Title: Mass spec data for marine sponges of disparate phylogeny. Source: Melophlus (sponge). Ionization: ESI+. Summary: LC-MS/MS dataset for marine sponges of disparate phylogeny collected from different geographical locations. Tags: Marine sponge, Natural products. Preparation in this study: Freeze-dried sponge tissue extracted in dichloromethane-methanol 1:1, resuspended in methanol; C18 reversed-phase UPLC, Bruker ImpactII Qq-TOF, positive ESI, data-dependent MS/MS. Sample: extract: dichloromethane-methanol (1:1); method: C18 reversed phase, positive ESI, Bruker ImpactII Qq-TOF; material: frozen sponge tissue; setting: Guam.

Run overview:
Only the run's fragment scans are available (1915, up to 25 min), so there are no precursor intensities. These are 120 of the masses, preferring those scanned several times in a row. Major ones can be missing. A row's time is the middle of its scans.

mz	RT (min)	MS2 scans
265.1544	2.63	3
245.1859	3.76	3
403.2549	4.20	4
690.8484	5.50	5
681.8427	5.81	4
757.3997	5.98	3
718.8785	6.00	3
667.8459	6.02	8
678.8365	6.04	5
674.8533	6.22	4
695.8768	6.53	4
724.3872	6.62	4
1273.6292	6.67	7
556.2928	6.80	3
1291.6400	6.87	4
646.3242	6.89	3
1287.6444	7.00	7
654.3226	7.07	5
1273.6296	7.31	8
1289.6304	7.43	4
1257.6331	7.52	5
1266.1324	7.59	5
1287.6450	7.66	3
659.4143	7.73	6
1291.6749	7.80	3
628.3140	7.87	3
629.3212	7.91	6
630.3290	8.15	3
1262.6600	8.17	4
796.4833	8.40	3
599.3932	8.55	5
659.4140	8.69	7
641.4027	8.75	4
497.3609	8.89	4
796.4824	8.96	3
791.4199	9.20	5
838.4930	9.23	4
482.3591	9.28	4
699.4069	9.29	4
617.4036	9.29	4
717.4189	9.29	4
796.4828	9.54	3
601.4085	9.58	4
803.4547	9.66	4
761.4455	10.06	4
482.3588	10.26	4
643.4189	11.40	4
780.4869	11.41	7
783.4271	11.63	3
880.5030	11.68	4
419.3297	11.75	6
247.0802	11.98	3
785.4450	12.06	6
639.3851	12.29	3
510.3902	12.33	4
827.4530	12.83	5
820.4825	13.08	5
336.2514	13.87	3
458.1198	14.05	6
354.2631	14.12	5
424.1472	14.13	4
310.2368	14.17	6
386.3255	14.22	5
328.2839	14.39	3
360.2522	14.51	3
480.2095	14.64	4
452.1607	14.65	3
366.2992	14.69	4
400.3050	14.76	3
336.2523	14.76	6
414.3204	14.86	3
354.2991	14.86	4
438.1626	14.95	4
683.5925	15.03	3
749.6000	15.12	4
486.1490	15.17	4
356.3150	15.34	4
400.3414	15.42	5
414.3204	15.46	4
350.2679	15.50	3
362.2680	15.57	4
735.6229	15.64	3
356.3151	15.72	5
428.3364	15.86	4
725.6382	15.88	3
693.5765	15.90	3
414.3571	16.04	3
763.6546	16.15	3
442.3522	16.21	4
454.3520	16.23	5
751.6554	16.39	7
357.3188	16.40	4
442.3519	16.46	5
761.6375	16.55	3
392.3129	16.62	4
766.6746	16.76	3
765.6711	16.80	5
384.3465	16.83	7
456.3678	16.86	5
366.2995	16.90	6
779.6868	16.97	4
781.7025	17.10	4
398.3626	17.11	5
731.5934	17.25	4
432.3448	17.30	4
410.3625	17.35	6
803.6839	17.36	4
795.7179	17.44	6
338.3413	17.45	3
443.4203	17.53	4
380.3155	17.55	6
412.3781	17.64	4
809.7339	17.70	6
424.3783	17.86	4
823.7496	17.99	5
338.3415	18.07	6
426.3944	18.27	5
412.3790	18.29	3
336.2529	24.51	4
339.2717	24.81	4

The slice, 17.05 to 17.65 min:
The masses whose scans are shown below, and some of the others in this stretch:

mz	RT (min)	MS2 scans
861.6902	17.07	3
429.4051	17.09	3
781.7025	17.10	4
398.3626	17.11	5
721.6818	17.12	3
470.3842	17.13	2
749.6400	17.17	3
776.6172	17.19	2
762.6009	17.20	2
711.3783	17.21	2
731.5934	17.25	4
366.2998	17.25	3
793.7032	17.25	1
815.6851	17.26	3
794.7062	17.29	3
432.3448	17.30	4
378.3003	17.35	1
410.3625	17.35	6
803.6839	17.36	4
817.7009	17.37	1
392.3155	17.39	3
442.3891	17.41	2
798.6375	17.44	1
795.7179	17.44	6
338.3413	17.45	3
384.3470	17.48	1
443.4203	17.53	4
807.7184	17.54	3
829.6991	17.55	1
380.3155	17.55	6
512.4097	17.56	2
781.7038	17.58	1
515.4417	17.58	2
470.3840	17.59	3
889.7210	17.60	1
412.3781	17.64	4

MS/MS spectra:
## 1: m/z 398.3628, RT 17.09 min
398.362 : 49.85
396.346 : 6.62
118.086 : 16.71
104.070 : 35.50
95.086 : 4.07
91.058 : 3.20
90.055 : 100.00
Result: Ion formula C24H48NO3+; adduct and structure open. Confidence 1.00.
Peaks: 398.362 C24H48NO3+ precursor; 118.086 C5H12NO2+; 104.070 C4H10NO2+; 95.086 C7H11+; 90.055 C3H8NO2+

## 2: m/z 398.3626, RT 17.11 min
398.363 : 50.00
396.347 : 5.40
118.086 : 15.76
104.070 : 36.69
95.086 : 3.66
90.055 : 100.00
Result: Ion formula C24H48NO3+; adduct and structure open. Confidence 1.00.
Peaks: 398.363 C24H48NO3+ precursor; 118.086 C5H12NO2+; 104.070 C4H10NO2+; 90.055 C3H8NO2+

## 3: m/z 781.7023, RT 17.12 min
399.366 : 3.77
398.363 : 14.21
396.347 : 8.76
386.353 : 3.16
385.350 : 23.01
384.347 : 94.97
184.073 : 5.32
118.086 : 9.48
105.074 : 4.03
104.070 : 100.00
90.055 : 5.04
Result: By mass alone: 118.086 C5H12NO2+, 104.070 C4H10NO2+, 90.055 C3H8NO2+.

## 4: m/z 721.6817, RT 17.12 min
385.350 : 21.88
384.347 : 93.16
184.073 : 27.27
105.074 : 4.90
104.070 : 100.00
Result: Tentative formulas, best first: C45H89N2O4+, score 0.17. By mass alone: 104.070 C4H10NO2+.

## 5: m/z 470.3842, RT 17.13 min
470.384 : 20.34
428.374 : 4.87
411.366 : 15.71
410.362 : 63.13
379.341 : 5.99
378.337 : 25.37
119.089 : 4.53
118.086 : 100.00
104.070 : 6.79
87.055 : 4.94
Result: Best ion formula, uncertain: C27H52NO5+. Confidence 0.51.
Peaks: 470.384 C27H52NO5+ precursor; 428.374 C25H50NO4+; 410.362 C25H48NO3+; 378.337 C24H44NO2+; 118.086 C5H12NO2+; 104.070 C4H10NO2+

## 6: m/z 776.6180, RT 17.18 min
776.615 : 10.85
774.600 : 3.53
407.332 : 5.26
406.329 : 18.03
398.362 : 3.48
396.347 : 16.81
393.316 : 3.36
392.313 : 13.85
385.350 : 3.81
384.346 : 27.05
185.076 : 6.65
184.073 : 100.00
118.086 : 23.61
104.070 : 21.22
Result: [M+H]+ of PC 35:0, C43H86NO8P (rule-based lipid annotation).
Peaks: 776.615 C43H87NO8P+ precursor; 406.329 C25H44NO3+; 396.347 C24H46NO3+; 392.313 C24H42NO3+; 384.346 C23H46NO3+; 184.073 C5H15NO4P+; 118.086 C5H12NO2+; 104.070 C4H10NO2+

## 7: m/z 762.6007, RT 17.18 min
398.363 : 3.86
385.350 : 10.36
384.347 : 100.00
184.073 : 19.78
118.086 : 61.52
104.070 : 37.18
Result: Likely formula C42H84NO8P ([M+H]+, ion C42H85NO8P+). Confidence 0.83. Class: Glycerophospholipids. This scan alone may not settle the call.
Peaks: 384.347 C23H46NO3+; 184.073 C5H15NO4P+; 118.086 C5H12NO2+; 104.070 C4H10NO2+

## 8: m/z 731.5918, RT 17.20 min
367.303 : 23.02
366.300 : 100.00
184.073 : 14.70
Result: Best ion formula, uncertain: C44H79N2O6+. Confidence 0.56.
Peaks: 366.300 C22H40NO3+

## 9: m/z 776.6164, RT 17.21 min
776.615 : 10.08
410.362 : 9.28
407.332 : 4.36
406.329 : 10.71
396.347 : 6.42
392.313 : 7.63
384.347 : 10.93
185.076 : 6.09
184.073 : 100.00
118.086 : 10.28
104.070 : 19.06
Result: Fragments are those of a phosphatidylcholine. Mass fits PC 35:0, C43H86NO8P, as [M+H]+.
Peaks: 776.615 C43H87NO8P+ precursor; 410.362 C25H48NO3+; 406.329 C25H44NO3+; 396.347 C24H46NO3+; 392.313 C24H42NO3+; 384.347 C23H46NO3+; 184.073 C5H15NO4P+; 118.086 C5H12NO2+; 104.070 C4H10NO2+

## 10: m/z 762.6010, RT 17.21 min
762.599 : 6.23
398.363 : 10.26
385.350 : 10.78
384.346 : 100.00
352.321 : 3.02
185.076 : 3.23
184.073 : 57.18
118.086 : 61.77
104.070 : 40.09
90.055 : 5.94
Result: Fragments are those of a phosphatidylcholine. Mass fits PC 34:0, C42H84NO8P, as [M+H]+. Only the total of carbons and double bonds is known.
Peaks: 762.599 C42H85NO8P+ precursor; 398.363 C24H48NO3+; 384.346 C23H46NO3+; 184.073 C5H15NO4P+; 118.086 C5H12NO2+; 104.070 C4H10NO2+; 90.055 C3H8NO2+

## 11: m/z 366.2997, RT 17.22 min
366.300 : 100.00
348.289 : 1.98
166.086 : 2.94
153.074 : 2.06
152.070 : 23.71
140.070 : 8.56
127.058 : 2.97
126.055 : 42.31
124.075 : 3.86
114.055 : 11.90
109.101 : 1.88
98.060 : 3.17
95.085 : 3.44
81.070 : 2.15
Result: Level 2: C22H39NO3 | [M+H]+ | CCCCCCCCCCCCCCCC(=O)c1c(O)c(C)n(C)c1O Branching and double-bond position are not determined by this spectrum.
Peaks: 366.300 C22H40NO3+ precursor; 348.289 C22H38NO2+; 166.086 C9H12NO2+; 152.070 C8H10NO2+; 140.070 C7H10NO2+; 126.055 C6H8NO2+; 124.075 C7H10NO+; 114.055 C5H8NO2+; 109.101 C8H13+; 98.060 C5H8NO+; 95.085 C7H11+; 81.070 C6H9+

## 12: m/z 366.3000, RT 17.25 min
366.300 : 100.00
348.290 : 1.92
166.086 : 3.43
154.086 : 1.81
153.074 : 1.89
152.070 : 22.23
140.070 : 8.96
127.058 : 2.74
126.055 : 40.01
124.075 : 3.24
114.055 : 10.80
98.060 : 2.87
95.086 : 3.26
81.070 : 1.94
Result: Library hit: CCCCCCCCCCCCCCCC(=O)c1c(O)c(C)n(C)c1O; C22H39NO3; [M+H]+. Branching and double-bond position are not determined by this spectrum.
Peaks: 366.300 C22H40NO3+ precursor; 348.290 C22H38NO2+; 166.086 C9H12NO2+; 154.086 C8H12NO2+; 152.070 C8H10NO2+; 140.070 C7H10NO2+; 126.055 C6H8NO2+; 124.075 C7H10NO+; 114.055 C5H8NO2+; 98.060 C5H8NO+; 95.086 C7H11+; 81.070 C6H9+

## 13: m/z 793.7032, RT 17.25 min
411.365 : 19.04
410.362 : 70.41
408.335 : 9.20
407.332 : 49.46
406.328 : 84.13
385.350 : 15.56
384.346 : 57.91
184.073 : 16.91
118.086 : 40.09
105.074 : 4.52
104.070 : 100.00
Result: By mass alone: 118.086 C5H12NO2+, 104.070 C4H10NO2+.

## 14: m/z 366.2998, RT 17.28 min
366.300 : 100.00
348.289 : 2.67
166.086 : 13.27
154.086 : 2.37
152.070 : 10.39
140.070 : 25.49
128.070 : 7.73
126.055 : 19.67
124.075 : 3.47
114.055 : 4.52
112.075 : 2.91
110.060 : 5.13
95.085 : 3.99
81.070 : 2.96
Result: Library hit: CCCCCCCCCCCCCCCC(=O)c1c(O)c(C)n(C)c1O; C22H39NO3; [M+H]+. Chain, branch and double-bond positions are not determined.
Peaks: 366.300 C22H40NO3+ precursor; 348.289 C22H38NO2+; 166.086 C9H12NO2+; 154.086 C8H12NO2+; 152.070 C8H10NO2+; 140.070 C7H10NO2+; 128.070 C6H10NO2+; 126.055 C6H8NO2+; 124.075 C7H10NO+; 114.055 C5H8NO2+; 112.075 C6H10NO+; 110.060 C6H8NO+; 95.085 C7H11+; 81.070 C6H9+

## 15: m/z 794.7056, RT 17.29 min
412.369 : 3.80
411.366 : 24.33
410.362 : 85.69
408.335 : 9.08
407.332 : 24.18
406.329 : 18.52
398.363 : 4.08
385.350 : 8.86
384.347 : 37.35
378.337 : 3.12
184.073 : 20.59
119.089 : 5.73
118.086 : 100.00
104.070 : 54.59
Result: By mass alone: 118.086 C5H12NO2+, 104.070 C4H10NO2+.

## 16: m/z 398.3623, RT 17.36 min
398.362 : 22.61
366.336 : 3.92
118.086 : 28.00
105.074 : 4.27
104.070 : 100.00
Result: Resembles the [M+H]+ spectrum of FA 20:1 amide of valine (m/z 410.3629); the precursor differs by -C. That gives C24H47NO3 ([M+H]+). Treat the relationship as a lead only.
Peaks: 398.362 C24H48NO3+ precursor; 118.086 C5H12NO2+; 104.070 C4H10NO2+

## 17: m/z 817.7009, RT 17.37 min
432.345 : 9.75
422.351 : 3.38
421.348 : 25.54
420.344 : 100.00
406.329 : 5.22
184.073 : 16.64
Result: Best ion formula, uncertain: C48H94N2NaO6+. This ion alone may not settle the call. Confidence 0.70.

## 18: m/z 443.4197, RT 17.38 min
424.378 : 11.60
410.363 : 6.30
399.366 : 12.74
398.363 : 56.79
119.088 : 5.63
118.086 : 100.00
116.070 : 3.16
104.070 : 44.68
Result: Best ion formula, uncertain: C26H55N2O3+. Confidence 0.50.
Peaks: 398.363 C24H48NO3+; 118.086 C5H12NO2+; 104.070 C4H10NO2+

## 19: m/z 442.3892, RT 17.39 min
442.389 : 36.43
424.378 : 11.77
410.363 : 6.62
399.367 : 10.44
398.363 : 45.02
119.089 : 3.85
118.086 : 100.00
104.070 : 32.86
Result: Best ion formula, uncertain: C26H52NO4+. Confidence 0.86.
Peaks: 442.389 C26H52NO4+ precursor; 424.378 C26H50NO3+; 410.363 C25H48NO3+; 398.363 C24H48NO3+; 118.086 C5H12NO2+; 104.070 C4H10NO2+

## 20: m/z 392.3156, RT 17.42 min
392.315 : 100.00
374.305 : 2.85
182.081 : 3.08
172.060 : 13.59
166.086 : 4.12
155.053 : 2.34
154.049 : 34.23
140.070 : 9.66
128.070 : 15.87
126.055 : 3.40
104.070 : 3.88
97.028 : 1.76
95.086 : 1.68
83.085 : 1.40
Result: Likely formula C24H41NO3 ([M+H]+, ion C24H42NO3+). Confidence 0.81.
Peaks: 392.315 C24H42NO3+ precursor; 374.305 C24H40NO2+; 182.081 C9H12NO3+; 166.086 C9H12NO2+; 154.049 C7H8NO3+; 140.070 C7H10NO2+; 128.070 C6H10NO2+; 126.055 C6H8NO2+; 104.070 C4H10NO2+; 97.028 C5H5O2+; 95.086 C7H11+; 83.085 C6H11+

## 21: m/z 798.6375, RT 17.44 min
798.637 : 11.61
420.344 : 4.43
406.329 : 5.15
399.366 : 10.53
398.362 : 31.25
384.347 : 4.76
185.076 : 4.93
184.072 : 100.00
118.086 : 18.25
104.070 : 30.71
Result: Level 3: PC O-38:3 | C46H88NO7P | [M+H]+.
Peaks: 798.637 C46H89NO7P+ precursor; 420.344 C26H46NO3+; 406.329 C25H44NO3+; 398.362 C24H48NO3+; 384.347 C23H46NO3+; 184.072 C5H15NO4P+; 118.086 C5H12NO2+; 104.070 C4H10NO2+

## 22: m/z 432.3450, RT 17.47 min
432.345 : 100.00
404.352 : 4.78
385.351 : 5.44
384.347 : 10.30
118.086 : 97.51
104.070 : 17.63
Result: Likely formula C25H47NO3 ([M+Na]+, ion C25H47NNaO3+). Confidence 0.80. Class: Carboxylic acids and derivatives. This ion alone may not settle the call.
Peaks: 432.345 C25H47NNaO3+ precursor; 384.347 C23H46NO3+; 118.086 C5H12NO2+; 104.070 C4H10NO2+

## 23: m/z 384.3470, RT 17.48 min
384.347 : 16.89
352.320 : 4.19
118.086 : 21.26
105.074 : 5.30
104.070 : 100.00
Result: Likely N-Stearoyl valine, CCCCCCCCCCCCCCCCCC(=O)NC(C(=O)O)C(C)C or a close isomer (C23H45NO3, [M+H]+). Confidence 0.76.
Peaks: 384.347 C23H46NO3+ precursor; 352.320 C22H42NO2+; 118.086 C5H12NO2+; 104.070 C4H10NO2+

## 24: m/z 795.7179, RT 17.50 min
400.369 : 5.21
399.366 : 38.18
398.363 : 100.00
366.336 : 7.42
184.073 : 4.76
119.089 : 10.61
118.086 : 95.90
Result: Best ion formula, uncertain: C48H95N2O6+. This ion alone may not settle the call. Confidence 0.68.
Peaks: 398.363 C24H48NO3+; 366.336 C23H44NO2+; 118.086 C5H12NO2+

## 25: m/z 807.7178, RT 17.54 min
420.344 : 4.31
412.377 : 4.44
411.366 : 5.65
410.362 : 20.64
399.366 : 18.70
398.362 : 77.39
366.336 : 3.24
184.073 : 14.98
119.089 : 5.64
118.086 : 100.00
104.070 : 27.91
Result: By mass alone: 118.086 C5H12NO2+, 104.070 C4H10NO2+.

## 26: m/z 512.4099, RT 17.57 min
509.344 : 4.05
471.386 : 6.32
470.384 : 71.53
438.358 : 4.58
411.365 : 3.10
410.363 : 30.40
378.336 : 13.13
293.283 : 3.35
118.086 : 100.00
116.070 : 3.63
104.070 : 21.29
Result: By mass alone: 118.086 C5H12NO2+, 104.070 C4H10NO2+.

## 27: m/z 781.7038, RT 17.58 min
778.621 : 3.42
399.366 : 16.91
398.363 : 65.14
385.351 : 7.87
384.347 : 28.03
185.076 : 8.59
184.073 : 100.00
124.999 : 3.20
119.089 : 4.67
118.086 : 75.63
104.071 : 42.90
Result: By mass alone: 118.086 C5H12NO2+, 104.071 C4H10NO2+.

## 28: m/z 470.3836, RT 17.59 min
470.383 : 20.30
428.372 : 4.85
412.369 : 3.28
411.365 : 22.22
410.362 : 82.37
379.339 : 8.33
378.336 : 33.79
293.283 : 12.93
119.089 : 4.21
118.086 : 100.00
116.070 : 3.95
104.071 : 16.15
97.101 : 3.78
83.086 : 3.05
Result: Best ion formula, uncertain: C27H52NO5+. Confidence 0.51.
Peaks: 470.383 C27H52NO5+ precursor; 428.372 C25H50NO4+; 410.362 C25H48NO3+; 378.336 C24H44NO2+; 293.283 C20H37O+; 118.086 C5H12NO2+; 104.071 C4H10NO2+

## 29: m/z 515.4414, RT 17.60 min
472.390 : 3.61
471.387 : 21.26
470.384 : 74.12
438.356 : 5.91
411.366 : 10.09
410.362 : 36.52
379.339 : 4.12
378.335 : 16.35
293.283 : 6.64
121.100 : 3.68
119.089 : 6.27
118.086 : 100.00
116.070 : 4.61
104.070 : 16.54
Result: Best ion formula, uncertain: C29H59N2O5+. Confidence 0.65.
Peaks: 470.384 C27H52NO5+; 438.356 C26H48NO4+; 410.362 C25H48NO3+; 293.283 C20H37O+; 118.086 C5H12NO2+; 116.070 C5H10NO2+; 104.070 C4H10NO2+

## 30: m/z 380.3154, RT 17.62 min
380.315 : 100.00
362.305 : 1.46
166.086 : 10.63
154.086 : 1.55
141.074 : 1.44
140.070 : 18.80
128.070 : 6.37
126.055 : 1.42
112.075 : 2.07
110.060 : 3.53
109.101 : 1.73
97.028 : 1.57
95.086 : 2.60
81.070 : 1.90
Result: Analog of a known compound (CCCCCCCCCCCCCCCC(=O)c1c(O)c(C)n(C)c1O); mass difference +14.0157, +CH2. So [M+H]+ of C23H41NO3. Most simply one more CH2 (methylated form or homolog), position undetermined. The link is tentative.
Peaks: 380.315 C23H42NO3+ precursor; 362.305 C23H40NO2+; 166.086 C9H12NO2+; 154.086 C8H12NO2+; 140.070 C7H10NO2+; 128.070 C6H10NO2+; 126.055 C6H8NO2+; 112.075 C6H10NO+; 110.060 C6H8NO+; 109.101 C8H13+; 97.028 C5H5O2+; 95.086 C7H11+; 81.070 C6H9+

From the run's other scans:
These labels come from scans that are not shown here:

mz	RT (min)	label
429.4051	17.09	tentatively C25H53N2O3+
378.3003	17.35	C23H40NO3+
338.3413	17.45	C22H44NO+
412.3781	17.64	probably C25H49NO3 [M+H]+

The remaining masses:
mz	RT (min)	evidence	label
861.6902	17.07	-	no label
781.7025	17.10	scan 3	no label
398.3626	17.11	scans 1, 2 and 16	probably C24H47NO3 [M+H]+
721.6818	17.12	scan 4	no label
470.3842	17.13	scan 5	tentatively C27H52NO5+
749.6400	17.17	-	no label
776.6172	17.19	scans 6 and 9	PC 35:0, C43H86NO8P [M+H]+
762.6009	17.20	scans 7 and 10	PC 34:0, C42H84NO8P [M+H]+
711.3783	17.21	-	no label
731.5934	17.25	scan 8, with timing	probably [2M+H]+ of the molecule that gives 366.2998 (putatively CCCCCCCCCCCCCCCC(=O)c1c(O)c(C)n(C)c1O or an isomer)
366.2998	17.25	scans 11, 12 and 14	putatively CCCCCCCCCCCCCCCC(=O)c1c(O)c(C)n(C)c1O or an isomer, C22H39NO3 [M+H]+
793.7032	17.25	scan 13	no label
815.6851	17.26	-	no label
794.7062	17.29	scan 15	no label
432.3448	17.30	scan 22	probably C25H47NO3 [M+Na]+
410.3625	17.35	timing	probably [M+H]+ of the molecule that gives 432.3448 (C25H47NO3)
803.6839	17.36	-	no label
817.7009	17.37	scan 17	tentatively C48H94N2NaO6+
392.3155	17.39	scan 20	probably C24H41NO3 [M+H]+
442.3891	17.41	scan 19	tentatively C26H52NO4+
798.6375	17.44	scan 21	PC O-38:3, C46H88NO7P [M+H]+
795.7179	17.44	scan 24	tentatively C48H95N2O6+
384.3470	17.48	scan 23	likely N-Stearoyl valine or an isomer, C23H45NO3 [M+H]+
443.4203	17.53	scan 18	tentatively C26H55N2O3+
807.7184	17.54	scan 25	no label
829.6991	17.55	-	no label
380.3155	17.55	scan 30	probably C23H41NO3 [M+H]+
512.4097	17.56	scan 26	no label
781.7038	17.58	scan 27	no label
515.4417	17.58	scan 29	tentatively C29H59N2O5+
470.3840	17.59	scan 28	tentatively C27H52NO5+
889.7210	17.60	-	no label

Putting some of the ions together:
- At 17.25 min, 2 masses probably come from one molecule, putatively CCCCCCCCCCCCCCCC(=O)c1c(O)c(C)n(C)c1O or an isomer (C22H39NO3): 366.2998 [M+H]+ and 731.5934 [2M+H]+.
- At 17.30 min, 2 masses probably come from one molecule, C25H47NO3: 432.3448 [M+Na]+ and 410.3625 [M+H]+.